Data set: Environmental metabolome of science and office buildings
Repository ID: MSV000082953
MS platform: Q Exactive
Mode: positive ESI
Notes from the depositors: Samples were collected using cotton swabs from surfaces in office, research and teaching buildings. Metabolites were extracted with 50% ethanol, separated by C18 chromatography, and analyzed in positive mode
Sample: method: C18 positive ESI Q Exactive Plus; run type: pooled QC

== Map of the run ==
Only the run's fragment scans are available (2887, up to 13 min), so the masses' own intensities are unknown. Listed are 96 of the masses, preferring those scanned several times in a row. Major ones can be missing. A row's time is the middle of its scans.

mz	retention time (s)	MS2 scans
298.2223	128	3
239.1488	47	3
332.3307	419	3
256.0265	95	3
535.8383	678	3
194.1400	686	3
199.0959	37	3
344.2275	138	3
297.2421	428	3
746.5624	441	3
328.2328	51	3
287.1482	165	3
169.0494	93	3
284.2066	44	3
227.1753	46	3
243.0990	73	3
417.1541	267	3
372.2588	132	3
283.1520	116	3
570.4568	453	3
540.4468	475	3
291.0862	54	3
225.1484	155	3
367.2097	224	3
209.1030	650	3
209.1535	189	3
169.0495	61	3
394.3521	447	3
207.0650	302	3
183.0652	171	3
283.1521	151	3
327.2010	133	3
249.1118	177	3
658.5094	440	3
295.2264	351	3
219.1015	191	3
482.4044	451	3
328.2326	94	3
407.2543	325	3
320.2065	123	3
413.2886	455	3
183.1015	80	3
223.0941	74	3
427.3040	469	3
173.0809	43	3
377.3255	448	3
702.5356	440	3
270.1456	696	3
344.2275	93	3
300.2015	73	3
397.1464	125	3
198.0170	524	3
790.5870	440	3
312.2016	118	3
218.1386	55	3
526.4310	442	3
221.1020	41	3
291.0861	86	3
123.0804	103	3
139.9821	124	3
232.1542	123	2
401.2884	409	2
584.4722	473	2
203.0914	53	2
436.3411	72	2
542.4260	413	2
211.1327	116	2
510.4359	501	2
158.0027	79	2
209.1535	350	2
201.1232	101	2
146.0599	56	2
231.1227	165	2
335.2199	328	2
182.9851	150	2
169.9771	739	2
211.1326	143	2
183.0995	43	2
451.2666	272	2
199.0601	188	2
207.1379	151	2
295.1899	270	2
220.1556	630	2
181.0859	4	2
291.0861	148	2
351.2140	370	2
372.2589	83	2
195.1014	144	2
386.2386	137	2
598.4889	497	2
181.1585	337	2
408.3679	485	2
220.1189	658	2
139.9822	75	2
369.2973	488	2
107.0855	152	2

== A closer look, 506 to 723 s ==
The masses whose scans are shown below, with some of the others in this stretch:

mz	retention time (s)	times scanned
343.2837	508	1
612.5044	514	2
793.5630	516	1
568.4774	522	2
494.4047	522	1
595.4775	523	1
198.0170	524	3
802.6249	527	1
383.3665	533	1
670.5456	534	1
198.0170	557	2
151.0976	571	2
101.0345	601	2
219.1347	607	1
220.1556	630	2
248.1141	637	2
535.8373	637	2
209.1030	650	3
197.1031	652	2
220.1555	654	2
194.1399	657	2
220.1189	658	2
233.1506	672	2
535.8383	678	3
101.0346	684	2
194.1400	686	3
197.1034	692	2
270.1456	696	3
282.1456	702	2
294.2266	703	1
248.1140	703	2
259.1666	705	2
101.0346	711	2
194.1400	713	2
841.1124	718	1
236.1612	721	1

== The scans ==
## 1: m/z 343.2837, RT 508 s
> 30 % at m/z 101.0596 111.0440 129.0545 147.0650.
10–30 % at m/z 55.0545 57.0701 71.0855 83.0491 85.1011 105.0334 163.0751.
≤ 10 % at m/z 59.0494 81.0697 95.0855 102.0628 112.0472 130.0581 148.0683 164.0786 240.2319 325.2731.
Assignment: C20H39O4+; most likely C20H38O4 as [M+H]+. No structure assigned. (p = 0.99). Likely class: Fatty Acyls.
Possible structures for C20H38O4 [M+H]+ (probability): 6-oxo-6-tetradecoxyhexanoic acid, CCCCCCCCCCCCCCOC(=O)CCCCC(=O)O: 0.45; 6-(12-methyltridecoxy)-6-oxohexanoic acid, CC(C)CCCCCCCCCCCOC(=O)CCCCC(=O)O: 0.05; none of these: 0.50
Peak assignments: 55.0545: C4H7+; 57.0701: C4H9+; 71.0855: C5H11+; 83.0491: C5H7O+; 85.1011: C6H13+; 101.0596: C5H9O2+; 105.0334: C7H5O+; 111.0440: C6H7O2+; 129.0545: C6H9O3+; 147.0650: C6H11O4+ (loss of C14H28)

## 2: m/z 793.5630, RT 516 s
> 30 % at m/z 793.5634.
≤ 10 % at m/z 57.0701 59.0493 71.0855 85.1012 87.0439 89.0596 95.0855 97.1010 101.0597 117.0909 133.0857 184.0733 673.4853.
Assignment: C40H82NaO13+; most likely C40H82O13 as [M+Na]+. No structure assigned. (p = 0.91). Likely class: Organooxygen compounds. This ion alone may not settle the call.
Peak assignments: 57.0701: C4H9+; 59.0493: C3H7O+; 71.0855: C5H11+; 85.1012: C6H13+; 87.0439: C4H7O2+; 89.0596: C4H9O2+; 95.0855: C7H11+; 97.1010: C7H13+; 101.0597: C5H9O2+; 117.0909: C6H13O2+; 133.0857: C6H13O3+; 673.4853: C35H70NaO10+ (loss of C5H12O3); 793.5634: C40H82NaO13+ (precursor)

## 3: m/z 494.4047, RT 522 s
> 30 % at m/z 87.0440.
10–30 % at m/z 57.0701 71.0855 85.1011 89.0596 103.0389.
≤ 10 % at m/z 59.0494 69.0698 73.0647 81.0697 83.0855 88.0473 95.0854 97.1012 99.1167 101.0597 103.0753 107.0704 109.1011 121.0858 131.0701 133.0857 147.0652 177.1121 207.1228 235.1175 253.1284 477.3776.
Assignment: C26H56NO7+; most likely C26H52O7 as [M+NH4]+. No structure assigned. (p = 0.92).
Possible structures for C26H52O7 [M+NH4]+ (probability): CCCCCCCCCCCCCCCCOCCOCCOCCOCCOCC(=O)O: 0.16; none of these: 0.84
Peak assignments: 57.0701: C4H9+; 59.0494: C3H7O+; 71.0855: C5H11+; 85.1011: C6H13+; 87.0440: C4H7O2+; 103.0389: C4H7O3+; 103.0753: C5H11O2+

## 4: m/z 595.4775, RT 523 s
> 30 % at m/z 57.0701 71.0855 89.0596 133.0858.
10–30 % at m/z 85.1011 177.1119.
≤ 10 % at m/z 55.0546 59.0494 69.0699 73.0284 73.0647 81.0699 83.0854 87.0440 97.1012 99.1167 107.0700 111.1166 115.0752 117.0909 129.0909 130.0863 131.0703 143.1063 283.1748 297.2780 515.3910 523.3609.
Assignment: C32H67O9+; most likely C32H66O9 as [M+H]+. No structure assigned. (p = 0.98). Likely class: Organooxygen compounds.
Possible structures for C32H66O9 [M+H]+ (probability): CCCCCCCCCCCCCCCCOCCOCCOCCOCCOCCOCCOCCOCCO: 0.49; none of these: 0.51
Peak assignments: 57.0701: C4H9+; 59.0494: C3H7O+; 69.0699: C5H9+; 71.0855: C5H11+; 73.0284: C3H5O2+; 73.0647: C4H9O+; 83.0854: C6H11+; 85.1011: C6H13+; 87.0440: C4H7O2+; 97.1012: C7H13+; 117.0909: C6H13O2+

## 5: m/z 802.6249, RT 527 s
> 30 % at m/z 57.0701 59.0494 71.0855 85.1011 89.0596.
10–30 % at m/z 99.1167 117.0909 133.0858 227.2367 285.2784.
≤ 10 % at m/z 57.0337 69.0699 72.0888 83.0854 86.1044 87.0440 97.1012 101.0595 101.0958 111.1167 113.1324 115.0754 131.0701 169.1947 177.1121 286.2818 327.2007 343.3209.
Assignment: C41H88NO13+; most likely C41H84O13 as [M+NH4]+. No structure assigned. (p = 0.93). Likely class: Organooxygen compounds.
Possible structures for C41H84O13 [M+NH4]+ (probability): CCCCCCCCCCCCOCC(C)OCC(C)OCC(C)OCC(C)OCC(C)OCCOCCOCCOCCOCCOCCOCCO (in silico): 0.14; none of these: 0.86
Peak assignments: 57.0337: C3H5O+; 57.0701: C4H9+; 59.0494: C3H7O+; 71.0855: C5H11+; 83.0854: C6H11+; 85.1011: C6H13+; 87.0440: C4H7O2+; 89.0596: C4H9O2+; 97.1012: C7H13+; 99.1167: C7H15+; 101.0958: C6H13O+; 113.1324: C8H17+; 117.0909: C6H13O2+; 133.0858: C6H13O3+; 169.1947: C12H25+; 177.1121: C8H17O4+; 227.2367: C15H31O+; 285.2784: C18H37O2+; 327.2007: C14H31O8+

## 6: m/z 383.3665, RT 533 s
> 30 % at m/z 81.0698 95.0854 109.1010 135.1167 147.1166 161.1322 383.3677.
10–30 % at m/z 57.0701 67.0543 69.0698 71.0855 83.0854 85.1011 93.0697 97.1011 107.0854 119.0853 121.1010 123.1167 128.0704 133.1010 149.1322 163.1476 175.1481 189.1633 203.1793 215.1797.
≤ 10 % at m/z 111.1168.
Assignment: The ion is C28H47+. (p = 1.00). Likely class: Steroids and steroid derivatives.
Possible structures (probability): Campesterol, CC(C)C(C)CCC(C)C1CCC2C3CC=C4CC(O)CCC4(C)C3CCC12C as [M+H-H2O]+: 0.26; 6alpha-hydroxycampestanol, CC(C)C(C)CCC(C)C1CCC2C3CC(O)C4CC(O)CCC4(C)C3CCC12C as [M+H-2H2O]+: 0.04; none of these: 0.70
Peak assignments: 57.0701: C4H9+; 67.0543: C5H7+; 69.0698: C5H9+; 71.0855: C5H11+; 81.0698: C6H9+; 83.0854: C6H11+; 85.1011: C6H13+; 93.0697: C7H9+; 95.0854: C7H11+; 97.1011: C7H13+; 107.0854: C8H11+; 109.1010: C8H13+; 111.1168: C8H15+; 119.0853: C9H11+; 121.1010: C9H13+; 123.1167: C9H15+; 133.1010: C10H13+; 135.1167: C10H15+; 147.1166: C11H15+; 149.1322: C11H17+; 161.1322: C12H17+; 163.1476: C12H19+; 175.1481: C13H19+; 189.1633: C14H21+ (loss of C14H26); 203.1793: C15H23+ (loss of C13H24); 215.1797: C16H23+ (loss of C12H24); 383.3677: C28H47+ (precursor)

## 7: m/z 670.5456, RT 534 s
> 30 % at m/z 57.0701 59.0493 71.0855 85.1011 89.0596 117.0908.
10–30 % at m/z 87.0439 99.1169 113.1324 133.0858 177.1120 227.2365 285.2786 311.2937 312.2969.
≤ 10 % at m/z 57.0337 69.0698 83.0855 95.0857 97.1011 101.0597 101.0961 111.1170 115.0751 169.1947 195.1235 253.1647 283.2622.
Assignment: C35H76NO10+; most likely C35H72O10 as [M+NH4]+. No structure assigned. (p = 0.98). Likely class: Organooxygen compounds.
Possible structures for C35H72O10 [M+NH4]+ (probability): CCCCCCCCCCCCOCC(C)OCC(C)OCC(C)OCC(C)OCC(C)OCCOCCOCCOCCO: 0.49; none of these: 0.51
Peak assignments: 57.0337: C3H5O+; 57.0701: C4H9+; 59.0493: C3H7O+; 69.0698: C5H9+; 71.0855: C5H11+; 83.0855: C6H11+; 85.1011: C6H13+; 87.0439: C4H7O2+; 95.0857: C7H11+; 97.1011: C7H13+; 99.1169: C7H15+; 101.0597: C5H9O2+; 101.0961: C6H13O+; 111.1170: C8H15+; 113.1324: C8H17+; 115.0751: C6H11O2+; 117.0908: C6H13O2+; 169.1947: C12H25+; 195.1235: C8H19O5+; 227.2365: C15H31O+; 253.1647: C11H25O6+; 283.2622: C18H35O2+; 285.2786: C18H37O2+; 311.2937: C20H39O2+

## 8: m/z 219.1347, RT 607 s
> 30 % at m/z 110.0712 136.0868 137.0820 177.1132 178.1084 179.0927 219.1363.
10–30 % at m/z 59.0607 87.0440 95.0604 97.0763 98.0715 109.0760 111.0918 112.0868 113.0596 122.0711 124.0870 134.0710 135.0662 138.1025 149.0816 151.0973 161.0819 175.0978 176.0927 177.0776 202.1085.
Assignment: The ion is C10H15N6+. (p = 0.97).
Peak assignments: 59.0607: C2H7N2+ (loss of C8H8N4); 95.0604: C5H7N2+ (loss of C5H8N4); 97.0763: C5H9N2+ (loss of C5H6N4); 98.0715: C4H8N3+ (loss of C6H7N3); 109.0760: C6H9N2+ (loss of C4H6N4); 110.0712: C5H8N3+ (loss of C5H7N3); 111.0918: C6H11N2+ (loss of C4H4N4); 112.0868: C5H10N3+ (loss of C5H5N3); 122.0711: C6H8N3+ (loss of C4H7N3); 124.0870: C6H10N3+ (loss of C4H5N3); 134.0710: C7H8N3+ (loss of C3H7N3); 135.0662: C6H7N4+ (loss of C4H8N2); 136.0868: C7H10N3+ (loss of C3H5N3); 137.0820: C6H9N4+ (loss of C4H6N2); 138.1025: C7H12N3+ (loss of C3H3N3); 149.0816: C7H9N4+ (loss of C3H6N2); 151.0973: C7H11N4+ (loss of C3H4N2); 161.0819: C8H9N4+ (loss of C2H6N2); 175.0978: C9H11N4+ (loss of CH4N2); 176.0927: C8H10N5+ (loss of C2H5N); 178.1084: C8H12N5+ (loss of C2H3N); 202.1085: C10H12N5+ (loss of NH3); 219.1363: C10H15N6+ (precursor)

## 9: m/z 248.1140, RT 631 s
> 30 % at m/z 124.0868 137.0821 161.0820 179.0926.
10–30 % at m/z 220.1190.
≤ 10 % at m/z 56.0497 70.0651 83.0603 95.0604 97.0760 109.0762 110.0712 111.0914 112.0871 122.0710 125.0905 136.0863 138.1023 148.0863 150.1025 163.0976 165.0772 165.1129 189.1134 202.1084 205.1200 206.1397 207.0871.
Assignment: Tentative composition C11H14N5O2+. (p = 0.61).
Peak assignments: 95.0604: C5H7N2+ (loss of C6H7N3O2); 109.0762: C6H9N2+ (loss of C5H5N3O2); 110.0712: C5H8N3+ (loss of C6H6N2O2); 112.0871: C5H10N3+ (loss of C6H4N2O2); 122.0710: C6H8N3+ (loss of C5H6N2O2); 124.0868: C6H10N3+ (loss of C5H4N2O2); 137.0821: C6H9N4+ (loss of C5H5NO2); 148.0863: C8H10N3+ (loss of C3H4N2O2); 161.0820: C8H9N4+ (loss of C3H5NO2); 165.0772: C7H9N4O+ (loss of C4H5NO); 165.1129: C8H13N4+ (loss of C3HNO2); 179.0926: C8H11N4O+ (loss of C3H3NO); 189.1134: C10H13N4+ (loss of CHNO2); 202.1084: C10H12N5+ (loss of CH2O2); 207.0871: C9H11N4O2+ (loss of C2H3N); 220.1190: C10H14N5O+ (loss of CO)

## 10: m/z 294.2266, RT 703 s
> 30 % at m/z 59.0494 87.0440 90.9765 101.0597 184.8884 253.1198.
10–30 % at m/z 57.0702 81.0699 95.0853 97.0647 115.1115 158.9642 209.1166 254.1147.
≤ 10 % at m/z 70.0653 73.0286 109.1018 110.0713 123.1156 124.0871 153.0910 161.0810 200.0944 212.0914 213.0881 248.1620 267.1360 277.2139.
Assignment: Tentative composition C14H32NO5+. (p = 0.82).
Peak assignments: 57.0702: C4H9+; 59.0494: C3H7O+; 73.0286: C3H5O2+; 81.0699: C6H9+; 87.0440: C4H7O2+; 95.0853: C7H11+; 97.0647: C6H9O+; 101.0597: C5H9O2+; 109.1018: C8H13+; 115.1115: C7H15O+ (loss of C7H17NO4); 153.0910: C9H13O2+; 161.0810: C7H13O4+

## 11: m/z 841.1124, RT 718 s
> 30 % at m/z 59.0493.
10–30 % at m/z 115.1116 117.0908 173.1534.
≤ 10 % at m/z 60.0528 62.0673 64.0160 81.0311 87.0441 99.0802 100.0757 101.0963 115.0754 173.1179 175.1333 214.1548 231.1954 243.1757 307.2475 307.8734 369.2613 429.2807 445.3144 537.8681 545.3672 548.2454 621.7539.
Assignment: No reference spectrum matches. No formula scored well. Low-mass fragments fit 173.1534 C10H21O2+, 117.0908 C6H13O2+, 115.1116 C7H15O+, 101.0963 C6H13O+, 59.0493 C3H7O+.

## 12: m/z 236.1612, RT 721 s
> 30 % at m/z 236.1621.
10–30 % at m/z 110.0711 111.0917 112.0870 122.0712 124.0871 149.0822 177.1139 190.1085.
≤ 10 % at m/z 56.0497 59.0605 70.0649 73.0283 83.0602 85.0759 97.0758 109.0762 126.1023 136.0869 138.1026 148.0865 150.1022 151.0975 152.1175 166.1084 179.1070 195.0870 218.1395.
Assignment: Tentative composition C12H23NNaO2+. This ion alone may not settle the call.

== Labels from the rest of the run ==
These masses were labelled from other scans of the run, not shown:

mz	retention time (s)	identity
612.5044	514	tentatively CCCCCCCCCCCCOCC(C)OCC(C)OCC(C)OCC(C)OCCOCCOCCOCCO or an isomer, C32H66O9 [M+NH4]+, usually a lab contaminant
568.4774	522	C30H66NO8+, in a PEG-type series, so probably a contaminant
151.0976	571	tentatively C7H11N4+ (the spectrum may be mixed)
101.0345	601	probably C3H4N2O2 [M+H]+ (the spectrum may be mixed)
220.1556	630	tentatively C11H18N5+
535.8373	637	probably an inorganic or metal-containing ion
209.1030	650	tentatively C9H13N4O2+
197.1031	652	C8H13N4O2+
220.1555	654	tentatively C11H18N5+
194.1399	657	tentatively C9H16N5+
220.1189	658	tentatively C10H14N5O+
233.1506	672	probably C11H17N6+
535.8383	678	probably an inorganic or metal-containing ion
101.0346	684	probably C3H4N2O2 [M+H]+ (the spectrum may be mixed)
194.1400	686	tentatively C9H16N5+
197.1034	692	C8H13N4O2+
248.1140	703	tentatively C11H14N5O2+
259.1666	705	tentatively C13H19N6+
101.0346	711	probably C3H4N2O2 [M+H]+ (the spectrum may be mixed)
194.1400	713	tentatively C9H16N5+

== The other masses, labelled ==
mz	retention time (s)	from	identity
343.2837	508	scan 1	probably C20H38O4 [M+H]+
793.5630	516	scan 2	probably C40H82O13 [M+Na]+
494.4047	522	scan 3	probably C26H52O7 [M+NH4]+
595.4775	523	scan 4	probably C32H66O9 [M+H]+
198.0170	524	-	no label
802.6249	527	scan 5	probably C41H84O13 [M+NH4]+
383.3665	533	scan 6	C28H47+
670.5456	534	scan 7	probably C35H72O10 [M+NH4]+
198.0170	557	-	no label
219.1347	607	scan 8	C10H15N6+
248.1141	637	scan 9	tentatively C11H14N5O2+
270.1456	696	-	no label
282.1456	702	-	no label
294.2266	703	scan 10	tentatively C14H32NO5+
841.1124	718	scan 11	no label
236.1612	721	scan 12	tentatively C12H23NNaO2+